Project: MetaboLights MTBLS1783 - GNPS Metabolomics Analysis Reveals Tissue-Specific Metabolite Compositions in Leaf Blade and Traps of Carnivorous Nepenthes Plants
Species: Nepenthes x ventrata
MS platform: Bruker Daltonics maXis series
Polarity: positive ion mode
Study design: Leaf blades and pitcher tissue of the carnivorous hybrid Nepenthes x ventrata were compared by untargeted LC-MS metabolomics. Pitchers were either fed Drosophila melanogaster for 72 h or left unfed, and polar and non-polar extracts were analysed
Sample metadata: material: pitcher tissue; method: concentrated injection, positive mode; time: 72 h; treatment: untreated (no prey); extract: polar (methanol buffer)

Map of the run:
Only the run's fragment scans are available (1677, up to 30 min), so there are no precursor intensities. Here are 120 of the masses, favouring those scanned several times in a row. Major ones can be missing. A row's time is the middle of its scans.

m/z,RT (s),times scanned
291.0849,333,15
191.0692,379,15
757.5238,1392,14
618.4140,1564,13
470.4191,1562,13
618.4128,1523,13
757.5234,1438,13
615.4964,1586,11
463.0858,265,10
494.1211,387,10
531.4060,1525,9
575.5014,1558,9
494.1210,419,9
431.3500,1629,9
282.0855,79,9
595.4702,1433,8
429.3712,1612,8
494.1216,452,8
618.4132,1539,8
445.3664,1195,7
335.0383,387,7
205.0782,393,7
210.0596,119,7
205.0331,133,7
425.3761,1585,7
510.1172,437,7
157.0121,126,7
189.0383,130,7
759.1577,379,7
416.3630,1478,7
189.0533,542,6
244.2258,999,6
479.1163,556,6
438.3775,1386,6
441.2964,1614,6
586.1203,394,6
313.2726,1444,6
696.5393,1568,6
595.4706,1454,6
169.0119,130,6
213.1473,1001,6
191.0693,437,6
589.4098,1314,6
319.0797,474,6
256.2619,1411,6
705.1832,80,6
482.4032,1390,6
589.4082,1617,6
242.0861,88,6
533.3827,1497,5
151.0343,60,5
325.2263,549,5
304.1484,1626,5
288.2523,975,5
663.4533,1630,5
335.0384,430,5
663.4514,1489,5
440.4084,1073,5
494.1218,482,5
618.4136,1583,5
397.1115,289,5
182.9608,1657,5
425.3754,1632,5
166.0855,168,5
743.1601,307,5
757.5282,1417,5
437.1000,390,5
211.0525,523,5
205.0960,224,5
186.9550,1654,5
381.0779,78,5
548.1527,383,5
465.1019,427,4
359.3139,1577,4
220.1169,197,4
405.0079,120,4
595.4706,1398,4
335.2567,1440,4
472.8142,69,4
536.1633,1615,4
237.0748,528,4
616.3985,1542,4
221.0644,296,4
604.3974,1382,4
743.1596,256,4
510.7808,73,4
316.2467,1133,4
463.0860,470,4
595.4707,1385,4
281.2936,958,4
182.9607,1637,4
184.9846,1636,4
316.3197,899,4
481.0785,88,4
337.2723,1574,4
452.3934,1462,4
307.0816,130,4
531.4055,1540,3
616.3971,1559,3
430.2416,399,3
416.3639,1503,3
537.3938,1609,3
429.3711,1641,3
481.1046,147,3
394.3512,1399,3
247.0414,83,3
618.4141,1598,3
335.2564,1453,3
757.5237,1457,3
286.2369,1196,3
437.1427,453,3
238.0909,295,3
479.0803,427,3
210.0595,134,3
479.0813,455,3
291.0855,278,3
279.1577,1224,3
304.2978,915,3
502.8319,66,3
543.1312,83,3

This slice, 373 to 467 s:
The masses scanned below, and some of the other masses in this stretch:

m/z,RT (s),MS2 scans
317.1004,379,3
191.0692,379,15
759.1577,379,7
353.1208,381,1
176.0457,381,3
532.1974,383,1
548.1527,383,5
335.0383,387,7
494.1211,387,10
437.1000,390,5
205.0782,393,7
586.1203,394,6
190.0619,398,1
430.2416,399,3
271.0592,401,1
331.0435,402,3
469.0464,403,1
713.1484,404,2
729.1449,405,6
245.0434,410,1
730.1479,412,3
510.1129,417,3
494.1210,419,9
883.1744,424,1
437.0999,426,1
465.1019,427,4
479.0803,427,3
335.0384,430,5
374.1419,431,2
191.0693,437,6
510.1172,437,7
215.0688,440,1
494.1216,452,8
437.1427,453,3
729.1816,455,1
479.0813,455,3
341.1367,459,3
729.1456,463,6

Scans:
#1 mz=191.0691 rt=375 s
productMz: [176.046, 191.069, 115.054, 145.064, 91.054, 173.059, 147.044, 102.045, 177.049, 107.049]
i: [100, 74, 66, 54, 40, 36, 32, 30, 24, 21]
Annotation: Ion formula C11H11O3+; adduct and structure open.
Annotated peaks: 191.069 C11H11O3+ precursor | 176.046 C10H8O3+• | 173.059 C11H9O2+ loss of H2O | 147.044 C9H7O2+ loss of C2H4O | 145.064 C10H9O+ loss of CH2O2 | 115.054 C9H7+ loss of C2H4O3 | 107.049 C7H7O+ loss of C4H4O2 | 102.045 C8H6+• | 91.054 C7H7+

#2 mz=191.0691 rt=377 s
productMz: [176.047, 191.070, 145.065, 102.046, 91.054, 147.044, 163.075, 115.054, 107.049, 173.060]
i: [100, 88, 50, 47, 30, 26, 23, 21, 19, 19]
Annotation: Ion formula C11H11O3+; adduct and structure open.
Annotated peaks: 191.070 C11H11O3+ precursor | 176.047 C10H8O3+• | 163.075 C10H11O2+ loss of CO | 147.044 C9H7O2+ loss of C2H4O | 145.065 C10H9O+ loss of CH2O2 | 115.054 C9H7+ loss of C2H4O3 | 107.049 C7H7O+ loss of C4H4O2 | 102.046 C8H6+• | 91.054 C7H7+

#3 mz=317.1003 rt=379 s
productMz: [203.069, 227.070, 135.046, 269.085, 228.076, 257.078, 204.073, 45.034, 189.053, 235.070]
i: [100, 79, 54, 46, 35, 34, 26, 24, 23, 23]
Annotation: Ion formula C17H17O6+; adduct and structure open. This scan alone may not settle the call.

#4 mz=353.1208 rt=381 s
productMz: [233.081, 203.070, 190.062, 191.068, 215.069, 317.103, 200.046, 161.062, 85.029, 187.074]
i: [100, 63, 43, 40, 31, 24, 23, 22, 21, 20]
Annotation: C17H21O8+; most likely C17H20O8 as [M+H]+. No structure assigned.
Candidates for C17H20O8 [M+H]+, with the chance of each: Cc1cc(OC2OC(CO)C(O)C(O)C2O)c2c(O)cccc2c1O (0.08) | Cc1c(OC2OC(CO)C(O)C(O)C2O)cc2c(O)cccc2c1O (0.04) | C=CC=CC=Cc1cc(O)c(C2OC(CO)C(O)C(O)C2O)c(=O)o1 (0.03) | not listed (0.85)
Annotated peaks: 317.103 C17H17O6+ loss of 2 H2O | 233.081 C13H13O4+ | 215.069 C13H11O3+ | 203.070 C12H11O3+ | 200.046 C12H8O3+• | 190.062 C11H10O3+• | 187.074 C12H11O2+ | 85.029 C4H5O2+

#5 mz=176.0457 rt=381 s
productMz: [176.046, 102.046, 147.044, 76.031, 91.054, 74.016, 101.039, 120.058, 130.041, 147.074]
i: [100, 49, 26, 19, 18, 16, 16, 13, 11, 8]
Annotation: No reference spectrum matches. Tentative formulas, best first: C6H11NO3P+ 0.30. Losses from the precursor: CH2O2 to 130.041, C2H2O3 to 102.046. Low-mass fragments fit 101.039 C8H5+.

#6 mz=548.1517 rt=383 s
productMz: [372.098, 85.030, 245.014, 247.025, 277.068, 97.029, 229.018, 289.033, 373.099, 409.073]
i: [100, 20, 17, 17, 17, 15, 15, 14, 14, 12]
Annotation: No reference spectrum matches. No formula scored well. Low-mass fragments fit 97.029 C5H5O2+.

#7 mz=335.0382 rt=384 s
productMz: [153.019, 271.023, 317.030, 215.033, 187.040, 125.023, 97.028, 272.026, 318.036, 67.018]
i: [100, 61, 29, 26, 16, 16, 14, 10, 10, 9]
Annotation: C15H11O9+; most likely C15H10O9 as [M+H]+. No structure assigned.
Annotated peaks: 317.030 C15H9O8+ loss of H2O | 215.033 C12H7O4+ | 153.019 C7H5O4+ | 125.023 C6H5O3+ | 97.028 C5H5O2+ | 67.018 C4H3O+

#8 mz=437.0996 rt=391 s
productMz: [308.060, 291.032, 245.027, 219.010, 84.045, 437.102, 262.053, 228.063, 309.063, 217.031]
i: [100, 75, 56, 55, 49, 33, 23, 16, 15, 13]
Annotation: C19H21N2O8S+; most likely C19H20N2O8S as [M+H]+. No structure assigned.
Candidates for C19H20N2O8S [M+H]+, with the chance of each: CC1=C(SCC(NC(=O)CCC(N)C(=O)O)C(=O)O)C(=O)c2c(O)cccc2C1=O (in silico) (0.13) | not listed (0.87)
Annotated peaks: 437.102 C19H21N2O8S+ precursor | 308.060 C14H14NO5S+ | 291.032 C14H11O5S+ | 262.053 C13H12NO3S+ | 245.027 C13H9O3S+ | 228.063 C10H12O6+• | 219.010 C11H7O3S+ | 217.031 C12H9O2S+ | 84.045 C4H6NO+

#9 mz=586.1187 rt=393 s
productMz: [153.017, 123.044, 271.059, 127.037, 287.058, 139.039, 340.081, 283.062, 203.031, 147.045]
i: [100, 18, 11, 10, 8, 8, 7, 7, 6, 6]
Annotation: Best ion formula, uncertain: C24H28NO14S+. This scan alone may not settle the call.
Annotated peaks: 340.081 C18H14NO6+ | 287.058 C12H15O6S+ | 283.062 C13H15O5S+ | 271.059 C15H11O5+ | 153.017 C7H5O4+ | 139.039 C7H7O3+ | 123.044 C7H7O2+

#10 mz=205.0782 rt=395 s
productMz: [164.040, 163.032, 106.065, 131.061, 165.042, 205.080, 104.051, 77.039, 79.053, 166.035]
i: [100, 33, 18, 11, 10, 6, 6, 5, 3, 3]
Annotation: C11H13N2S+; most likely C11H12N2S as [M+H]+. No structure assigned.
Candidates for C11H12N2S [M+H]+, with the chance of each: 6-methyl-2-prop-2-enylsulfanyl-1H-benzimidazole, C=CCSc1nc2ccc(C)cc2[nH]1 (0.38) | 4-methyl-2-prop-2-enylsulfanyl-1H-benzimidazole, C=CCSc1nc2c(C)cccc2[nH]1 (0.04) | not listed (0.58)
Annotated peaks: 205.080 C11H13N2S+ precursor | 164.040 C8H8N2S+• | 163.032 C8H7N2S+ loss of C3H6 | 106.065 C7H8N+ loss of C4H5NS | 77.039 C6H5+

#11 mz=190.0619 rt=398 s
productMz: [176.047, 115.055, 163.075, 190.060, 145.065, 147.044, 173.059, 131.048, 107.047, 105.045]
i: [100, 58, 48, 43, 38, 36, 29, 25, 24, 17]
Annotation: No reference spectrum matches. No formula scored well. Low-mass fragments fit 105.045 C6H5N2+.

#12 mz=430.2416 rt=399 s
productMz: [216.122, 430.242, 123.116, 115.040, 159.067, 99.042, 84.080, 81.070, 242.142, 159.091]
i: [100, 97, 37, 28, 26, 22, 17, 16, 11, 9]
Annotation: [M+H]+ of C21H35NO8, probably COC(=O)CCC(=O)OCCN1C(C)(C)CC(OC(=O)CCC(=O)OC)CC1(C)C.
Candidates for C21H35NO8 [M+H]+, with the chance of each: COC(=O)CCC(=O)OCCN1C(C)(C)CC(OC(=O)CCC(=O)OC)CC1(C)C (0.77) | not listed (0.23)
Annotated peaks: 430.242 C21H36NO8+ precursor | 216.122 C10H18NO4+ | 159.067 C10H9NO+• | 123.116 C9H15+ | 84.080 C5H10N+ tetrahydropyridinium (piperidine type) | 81.070 C6H9+

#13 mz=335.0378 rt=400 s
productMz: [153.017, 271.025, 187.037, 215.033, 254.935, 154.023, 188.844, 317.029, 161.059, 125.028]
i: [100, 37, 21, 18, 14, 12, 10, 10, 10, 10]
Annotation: Ion formula C15H11O9+; adduct and structure open. This scan alone may not settle the call. Much of the strong signal is not assigned to this ion.

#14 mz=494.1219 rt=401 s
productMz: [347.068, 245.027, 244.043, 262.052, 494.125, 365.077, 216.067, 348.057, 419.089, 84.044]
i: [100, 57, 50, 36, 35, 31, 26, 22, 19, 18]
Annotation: C21H24N3O9S+; most likely C21H23N3O9S as [M+H]+. No structure assigned.
Candidates for C21H23N3O9S [M+H]+, with the chance of each: CC1=C(SCC(NC(=O)CCC(N)C(=O)O)C(=O)NCC(=O)O)C(=O)c2c(O)cccc2C1=O (0.50) | not listed (0.50)
Annotated peaks: 494.125 C21H24N3O9S+ precursor | 419.089 C19H19N2O7S+ loss of C2H5NO2 | 347.068 C16H15N2O5S+ | 262.052 C13H12NO3S+ | 244.043 C13H10NO2S+ | 216.067 C15H8N2+• | 84.044 C4H6NO+

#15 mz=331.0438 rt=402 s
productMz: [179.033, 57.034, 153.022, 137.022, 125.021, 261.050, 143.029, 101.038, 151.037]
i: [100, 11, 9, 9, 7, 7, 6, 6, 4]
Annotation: Best ion formula, uncertain: C16H11O8+.
Candidates for C16H10O8 [M+H]+, with the chance of each: (7-hydroxy-2-oxochromen-3-yl) 3,4,5-trihydroxybenzoate, O=C(Oc1cc2ccc(O)cc2oc1=O)c1cc(O)c(O)c(O)c1 (0.20) | O=C1C=C(O)C(=C2C(=O)C(c3c(O)cc(O)cc3O)=C2O)C(O)=C1 (0.04) | not listed (0.76)
Annotated peaks: 179.033 C9H7O4+ | 137.022 C7H5O3+ | 101.038 C8H5+

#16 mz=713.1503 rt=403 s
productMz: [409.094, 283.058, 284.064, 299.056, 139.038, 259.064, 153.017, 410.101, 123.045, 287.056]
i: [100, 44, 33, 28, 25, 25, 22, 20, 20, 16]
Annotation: C37H29O15+; most likely C37H28O15 as [M+H]+. No structure assigned.

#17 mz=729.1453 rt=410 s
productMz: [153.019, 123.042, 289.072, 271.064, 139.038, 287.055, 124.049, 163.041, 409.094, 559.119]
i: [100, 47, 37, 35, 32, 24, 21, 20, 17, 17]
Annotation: Best ion formula, uncertain: C37H29O16+. This scan alone may not settle the call.

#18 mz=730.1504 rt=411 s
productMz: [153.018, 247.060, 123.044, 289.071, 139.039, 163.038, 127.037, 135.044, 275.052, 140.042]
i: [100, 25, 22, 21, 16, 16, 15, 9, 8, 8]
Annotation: Best ion formula, uncertain: C34H33O16S+. What was isolated is the M+1 isotope of that ion.

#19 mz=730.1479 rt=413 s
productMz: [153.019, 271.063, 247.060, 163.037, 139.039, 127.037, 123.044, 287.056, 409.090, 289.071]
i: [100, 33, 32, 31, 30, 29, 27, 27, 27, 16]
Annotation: Best ion formula, uncertain: C37H29O16+. What was isolated is the M+1 isotope of that ion.

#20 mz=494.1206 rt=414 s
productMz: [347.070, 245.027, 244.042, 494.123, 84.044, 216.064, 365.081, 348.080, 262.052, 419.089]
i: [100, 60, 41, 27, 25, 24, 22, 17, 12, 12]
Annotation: C21H24N3O9S+; most likely C21H23N3O9S as [M+H]+. No structure assigned.
Candidates for C21H23N3O9S [M+H]+, with the chance of each: CC1=C(SCC(NC(=O)CCC(N)C(=O)O)C(=O)NCC(=O)O)C(=O)c2c(O)cccc2C1=O (0.50) | not listed (0.50)
Annotated peaks: 494.123 C21H24N3O9S+ precursor | 419.089 C19H19N2O7S+ loss of C2H5NO2 | 365.081 C16H17N2O6S+ | 348.080 C19H14N3O2S+ | 347.070 C16H15N2O5S+ | 262.052 C13H12NO3S+ | 245.027 C13H9O3S+ | 84.044 C4H6NO+

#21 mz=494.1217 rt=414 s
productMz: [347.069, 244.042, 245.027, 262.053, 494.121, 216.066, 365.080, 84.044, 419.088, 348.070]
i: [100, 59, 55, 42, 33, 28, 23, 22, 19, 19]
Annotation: C21H24N3O9S+; most likely C21H23N3O9S as [M+H]+. No structure assigned.
Candidates for C21H23N3O9S [M+H]+, with the chance of each: CC1=C(SCC(NC(=O)CCC(N)C(=O)O)C(=O)NCC(=O)O)C(=O)c2c(O)cccc2C1=O (0.50) | not listed (0.50)
Annotated peaks: 494.121 C21H24N3O9S+ precursor | 419.088 C19H19N2O7S+ loss of C2H5NO2 | 365.080 C16H17N2O6S+ | 347.069 C16H15N2O5S+ | 262.053 C13H12NO3S+ | 245.027 C13H9O3S+ | 244.042 C13H10NO2S+ | 84.044 C4H6NO+

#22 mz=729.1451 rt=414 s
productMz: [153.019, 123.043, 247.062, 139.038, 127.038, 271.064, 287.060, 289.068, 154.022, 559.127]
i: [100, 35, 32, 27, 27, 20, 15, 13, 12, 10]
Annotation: C37H29O16+; most likely C37H28O16 as [M+H]+. No structure assigned.
Annotated peaks: 153.019 C7H5O4+ | 127.038 C6H7O3+ | 123.043 C7H7O2+

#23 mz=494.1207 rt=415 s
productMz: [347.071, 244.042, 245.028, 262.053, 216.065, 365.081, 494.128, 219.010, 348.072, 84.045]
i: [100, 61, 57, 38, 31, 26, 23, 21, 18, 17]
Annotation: C21H24N3O9S+; most likely C21H23N3O9S as [M+H]+. No structure assigned.
Candidates for C21H23N3O9S [M+H]+, with the chance of each: CC1=C(SCC(NC(=O)CCC(N)C(=O)O)C(=O)NCC(=O)O)C(=O)c2c(O)cccc2C1=O (0.50) | not listed (0.50)
Annotated peaks: 365.081 C16H17N2O6S+ | 347.071 C19H13N3O2S+• | 262.053 C13H12NO3S+ | 245.028 C9H9O8+ | 244.042 C13H10NO2S+ | 219.010 C11H7O3S+

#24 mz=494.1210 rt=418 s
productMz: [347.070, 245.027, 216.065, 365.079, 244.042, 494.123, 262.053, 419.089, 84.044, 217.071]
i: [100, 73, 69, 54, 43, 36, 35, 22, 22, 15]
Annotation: C21H24N3O9S+; most likely C21H23N3O9S as [M+H]+. No structure assigned.
Candidates for C21H23N3O9S [M+H]+, with the chance of each: CC1=C(SCC(NC(=O)CCC(N)C(=O)O)C(=O)NCC(=O)O)C(=O)c2c(O)cccc2C1=O (0.50) | not listed (0.50)
Annotated peaks: 494.123 C21H24N3O9S+ precursor | 419.089 C19H19N2O7S+ loss of C2H5NO2 | 365.079 C16H17N2O6S+ | 347.070 C16H15N2O5S+ | 262.053 C13H12NO3S+ | 244.042 C13H10NO2S+ | 84.044 C4H6NO+

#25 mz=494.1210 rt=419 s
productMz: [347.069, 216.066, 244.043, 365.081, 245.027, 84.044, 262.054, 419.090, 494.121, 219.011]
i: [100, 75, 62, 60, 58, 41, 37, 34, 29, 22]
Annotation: C21H24N3O9S+; most likely C21H23N3O9S as [M+H]+. No structure assigned.
Candidates for C21H23N3O9S [M+H]+, with the chance of each: CC1=C(SCC(NC(=O)CCC(N)C(=O)O)C(=O)NCC(=O)O)C(=O)c2c(O)cccc2C1=O (0.50) | not listed (0.50)
Annotated peaks: 494.121 C21H24N3O9S+ precursor | 419.090 C19H19N2O7S+ loss of C2H5NO2 | 347.069 C16H15N2O5S+ | 245.027 C13H9O3S+ | 244.043 C13H10NO2S+ | 219.011 C11H7O3S+ | 84.044 C4H6NO+

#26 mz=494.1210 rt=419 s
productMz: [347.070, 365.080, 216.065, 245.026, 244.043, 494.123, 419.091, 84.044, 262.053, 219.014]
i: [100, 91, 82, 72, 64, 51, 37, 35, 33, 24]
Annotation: C21H24N3O9S+; most likely C21H23N3O9S as [M+H]+. No structure assigned.
Candidates for C21H23N3O9S [M+H]+, with the chance of each: CC1=C(SCC(NC(=O)CCC(N)C(=O)O)C(=O)NCC(=O)O)C(=O)c2c(O)cccc2C1=O (0.50) | not listed (0.50)
Annotated peaks: 494.123 C21H24N3O9S+ precursor | 419.091 C19H19N2O7S+ loss of C2H5NO2 | 365.080 C16H17N2O6S+ | 347.070 C16H15N2O5S+ | 262.053 C13H12NO3S+ | 245.026 C13H9O3S+ | 244.043 C13H10NO2S+ | 219.014 C7H7O8+ | 84.044 C4H6NO+

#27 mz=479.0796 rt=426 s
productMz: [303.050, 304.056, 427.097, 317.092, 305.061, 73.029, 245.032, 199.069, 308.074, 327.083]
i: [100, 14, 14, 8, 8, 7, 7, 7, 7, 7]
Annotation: Likely Quercetin-3-O-glucuronide, O=C(O)C1OC(Oc2c(-c3ccc(O)c(O)c3)oc3cc(O)cc(O)c3c2=O)C(O)C(O)C1O or a close isomer (C21H18O13, [M+H]+).
Candidates for C21H18O13 [M+H]+, with the chance of each: Quercetin-3-O-glucuronide, O=C(O)C1OC(Oc2c(-c3ccc(O)c(O)c3)oc3cc(O)cc(O)c3c2=O)C(O)C(O)C1O (0.17) | not listed (0.83)
Annotated peaks: 303.050 C15H11O7+ | 73.029 C3H5O2+

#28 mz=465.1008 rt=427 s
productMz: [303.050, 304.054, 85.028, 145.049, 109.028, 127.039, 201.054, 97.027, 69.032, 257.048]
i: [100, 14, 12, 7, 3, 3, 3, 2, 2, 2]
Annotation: Neutral formula C21H20O12 ([M+H]+); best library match Hyperoside, SMILES Oc1cc(O)cc2oc(-c3ccc(O)c(O)c3)c(OC3OC(CO)C(O)C(O)C3O)c(=O)c12. The spectrum does not separate it from Isoquercitroside (O=c1c(OC2OC(C(O)CO)C(O)C2O)c(-c2ccc(O)c(O)c2)oc2cc(O)cc(O)c12).
Annotated peaks: 303.050 C15H11O7+ | 127.039 C6H7O3+ | 85.028 C4H5O2+

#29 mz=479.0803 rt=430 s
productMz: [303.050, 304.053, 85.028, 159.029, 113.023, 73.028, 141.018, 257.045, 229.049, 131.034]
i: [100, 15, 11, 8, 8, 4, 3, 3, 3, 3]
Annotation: Level 2: Quercetin-3-O-glucuronide | C21H18O13 | [M+H]+ | O=C(O)C1OC(Oc2c(-c3ccc(O)c(O)c3)oc3cc(O)cc(O)c3c2=O)C(O)C(O)C1O A positional isomer or stereoisomer could give the same spectrum.
Annotated peaks: 303.050 C15H11O7+ | 257.045 C14H9O5+ | 229.049 C13H9O4+ | 159.029 C6H7O5+ | 141.018 C6H5O4+ | 131.034 C5H7O4+ | 113.023 C5H5O3+ | 85.028 C4H5O2+ | 73.028 C3H5O2+

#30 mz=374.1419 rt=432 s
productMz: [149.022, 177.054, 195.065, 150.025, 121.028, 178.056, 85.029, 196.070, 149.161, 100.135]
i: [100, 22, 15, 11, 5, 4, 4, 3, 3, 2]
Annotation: C16H24NO9+; most likely C16H20O9 as [M+NH4]+. No structure assigned. Likely class: Organooxygen compounds.
Candidates for C16H20O9 [M+NH4]+, with the chance of each: CCOC(=O)c1ccccc1C(=O)OC1OC(CO)C(O)C(O)C1O (in silico) (0.17) | not listed (0.83)
Annotated peaks: 195.065 C10H11O4+ | 177.054 C10H9O3+ | 149.022 C8H5O3+ | 121.028 C7H5O2+ | 85.029 C4H5O2+

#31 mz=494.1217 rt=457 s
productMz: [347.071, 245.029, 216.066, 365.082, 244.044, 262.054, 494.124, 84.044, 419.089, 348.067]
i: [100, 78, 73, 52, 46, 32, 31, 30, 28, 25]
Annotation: Best ion formula, uncertain: C21H24N3O9S+.
Candidates for C21H23N3O9S [M+H]+, with the chance of each: CC1=C(SCC(NC(=O)CCC(N)C(=O)O)C(=O)NCC(=O)O)C(=O)c2c(O)cccc2C1=O (0.12) | not listed (0.88)
Annotated peaks: 494.124 C21H24N3O9S+ precursor | 419.089 C19H19N2O7S+ loss of C2H5NO2 | 365.082 C19H15N3O3S+• | 348.067 C20H14NO3S+ | 347.071 C19H13N3O2S+• | 245.029 C9H9O8+ | 244.044 C9H10NO7+ | 216.066 C12H10NO3+ | 84.044 C4H6NO+

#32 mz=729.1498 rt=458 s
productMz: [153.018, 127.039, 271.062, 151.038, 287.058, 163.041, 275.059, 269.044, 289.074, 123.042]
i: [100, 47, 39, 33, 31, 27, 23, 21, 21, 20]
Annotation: Best ion formula, uncertain: C34H33O16S+. This scan alone may not settle the call.
Annotated peaks: 287.058 C12H15O6S+ | 271.062 C12H15O5S+ | 269.044 C15H9O5+ | 153.018 C7H5O4+ | 151.038 C8H7O3+ | 127.039 C6H7O3+

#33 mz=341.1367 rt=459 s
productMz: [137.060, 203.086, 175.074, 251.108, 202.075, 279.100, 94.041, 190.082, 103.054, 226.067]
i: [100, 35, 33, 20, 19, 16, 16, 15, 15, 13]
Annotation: C20H21O5+; most likely C20H20O5 as [M+H]+. No structure assigned.
Annotated peaks: 279.100 C18H15O3+ loss of C2H6O2 | 251.108 C17H15O2+ loss of C3H6O3 | 203.086 C16H11+ | 175.074 C11H11O2+ | 137.060 C8H9O2+ | 103.054 C8H7+ | 94.041 C6H6O+•

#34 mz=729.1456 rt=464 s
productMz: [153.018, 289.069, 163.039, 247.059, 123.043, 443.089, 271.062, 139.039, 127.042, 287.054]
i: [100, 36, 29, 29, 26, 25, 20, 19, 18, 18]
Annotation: C37H29O16+; most likely C37H28O16 as [M+H]+. No structure assigned. This scan alone may not settle the call.
Annotated peaks: 443.089 C29H15O5+ | 289.069 C15H13O6+ | 287.054 C15H11O6+ | 247.059 C13H11O5+ | 163.039 C9H7O3+ | 153.018 C7H5O4+ | 139.039 C7H7O3+ | 123.043 C7H7O2+

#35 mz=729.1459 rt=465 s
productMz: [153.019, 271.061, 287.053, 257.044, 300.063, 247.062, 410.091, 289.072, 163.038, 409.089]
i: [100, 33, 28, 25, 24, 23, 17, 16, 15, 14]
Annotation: C37H29O16+; most likely C37H28O16 as [M+H]+. No structure assigned. This scan alone may not settle the call.
Annotated peaks: 409.089 C22H17O8+ | 300.063 C16H12O6+• | 271.061 C15H11O5+ | 257.044 C14H9O5+ | 163.038 C9H7O3+ | 153.019 C7H5O4+

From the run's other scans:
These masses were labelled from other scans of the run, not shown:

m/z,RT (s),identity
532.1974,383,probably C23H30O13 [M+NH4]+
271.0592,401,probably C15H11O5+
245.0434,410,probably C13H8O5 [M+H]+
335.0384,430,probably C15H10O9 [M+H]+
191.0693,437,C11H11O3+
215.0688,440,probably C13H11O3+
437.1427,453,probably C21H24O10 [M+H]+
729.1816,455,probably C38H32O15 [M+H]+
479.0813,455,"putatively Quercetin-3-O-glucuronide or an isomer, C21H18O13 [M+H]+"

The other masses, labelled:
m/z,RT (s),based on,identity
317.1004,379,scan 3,probably C17H17O6+
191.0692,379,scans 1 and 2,C11H11O3+
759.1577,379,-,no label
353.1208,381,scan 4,probably C17H20O8 [M+H]+
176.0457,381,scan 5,no label
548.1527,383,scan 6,no label
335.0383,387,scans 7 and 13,probably C15H10O9 [M+H]+
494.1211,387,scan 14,probably C21H23N3O9S [M+H]+
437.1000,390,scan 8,probably C19H20N2O8S [M+H]+
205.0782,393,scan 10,probably C11H12N2S [M+H]+
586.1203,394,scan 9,tentatively C24H28NO14S+
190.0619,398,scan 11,no label
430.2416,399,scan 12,"likely COC(=O)CCC(=O)OCCN1C(C)(C)CC(OC(=O)CCC(=O)OC)CC1(C)C, C21H35NO8 [M+H]+, usually a lab contaminant"
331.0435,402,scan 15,tentatively C16H11O8+
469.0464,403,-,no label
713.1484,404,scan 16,probably C37H28O15 [M+H]+
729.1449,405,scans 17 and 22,probably C37H28O16 [M+H]+
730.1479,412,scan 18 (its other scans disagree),perhaps an isotope peak of C34H33O16S+
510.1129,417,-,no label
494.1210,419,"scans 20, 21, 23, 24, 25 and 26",probably C21H23N3O9S [M+H]+
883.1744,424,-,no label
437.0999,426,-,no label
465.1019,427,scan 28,"putatively Hyperoside or an isomer, C21H20O12 [M+H]+"
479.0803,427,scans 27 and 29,"likely Quercetin-3-O-glucuronide or an isomer, C21H18O13 [M+H]+"
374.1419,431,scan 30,probably C16H20O9 [M+NH4]+
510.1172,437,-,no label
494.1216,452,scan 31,tentatively C21H24N3O9S+
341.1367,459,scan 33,probably C20H20O5 [M+H]+
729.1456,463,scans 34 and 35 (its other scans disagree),probably C37H28O16 [M+H]+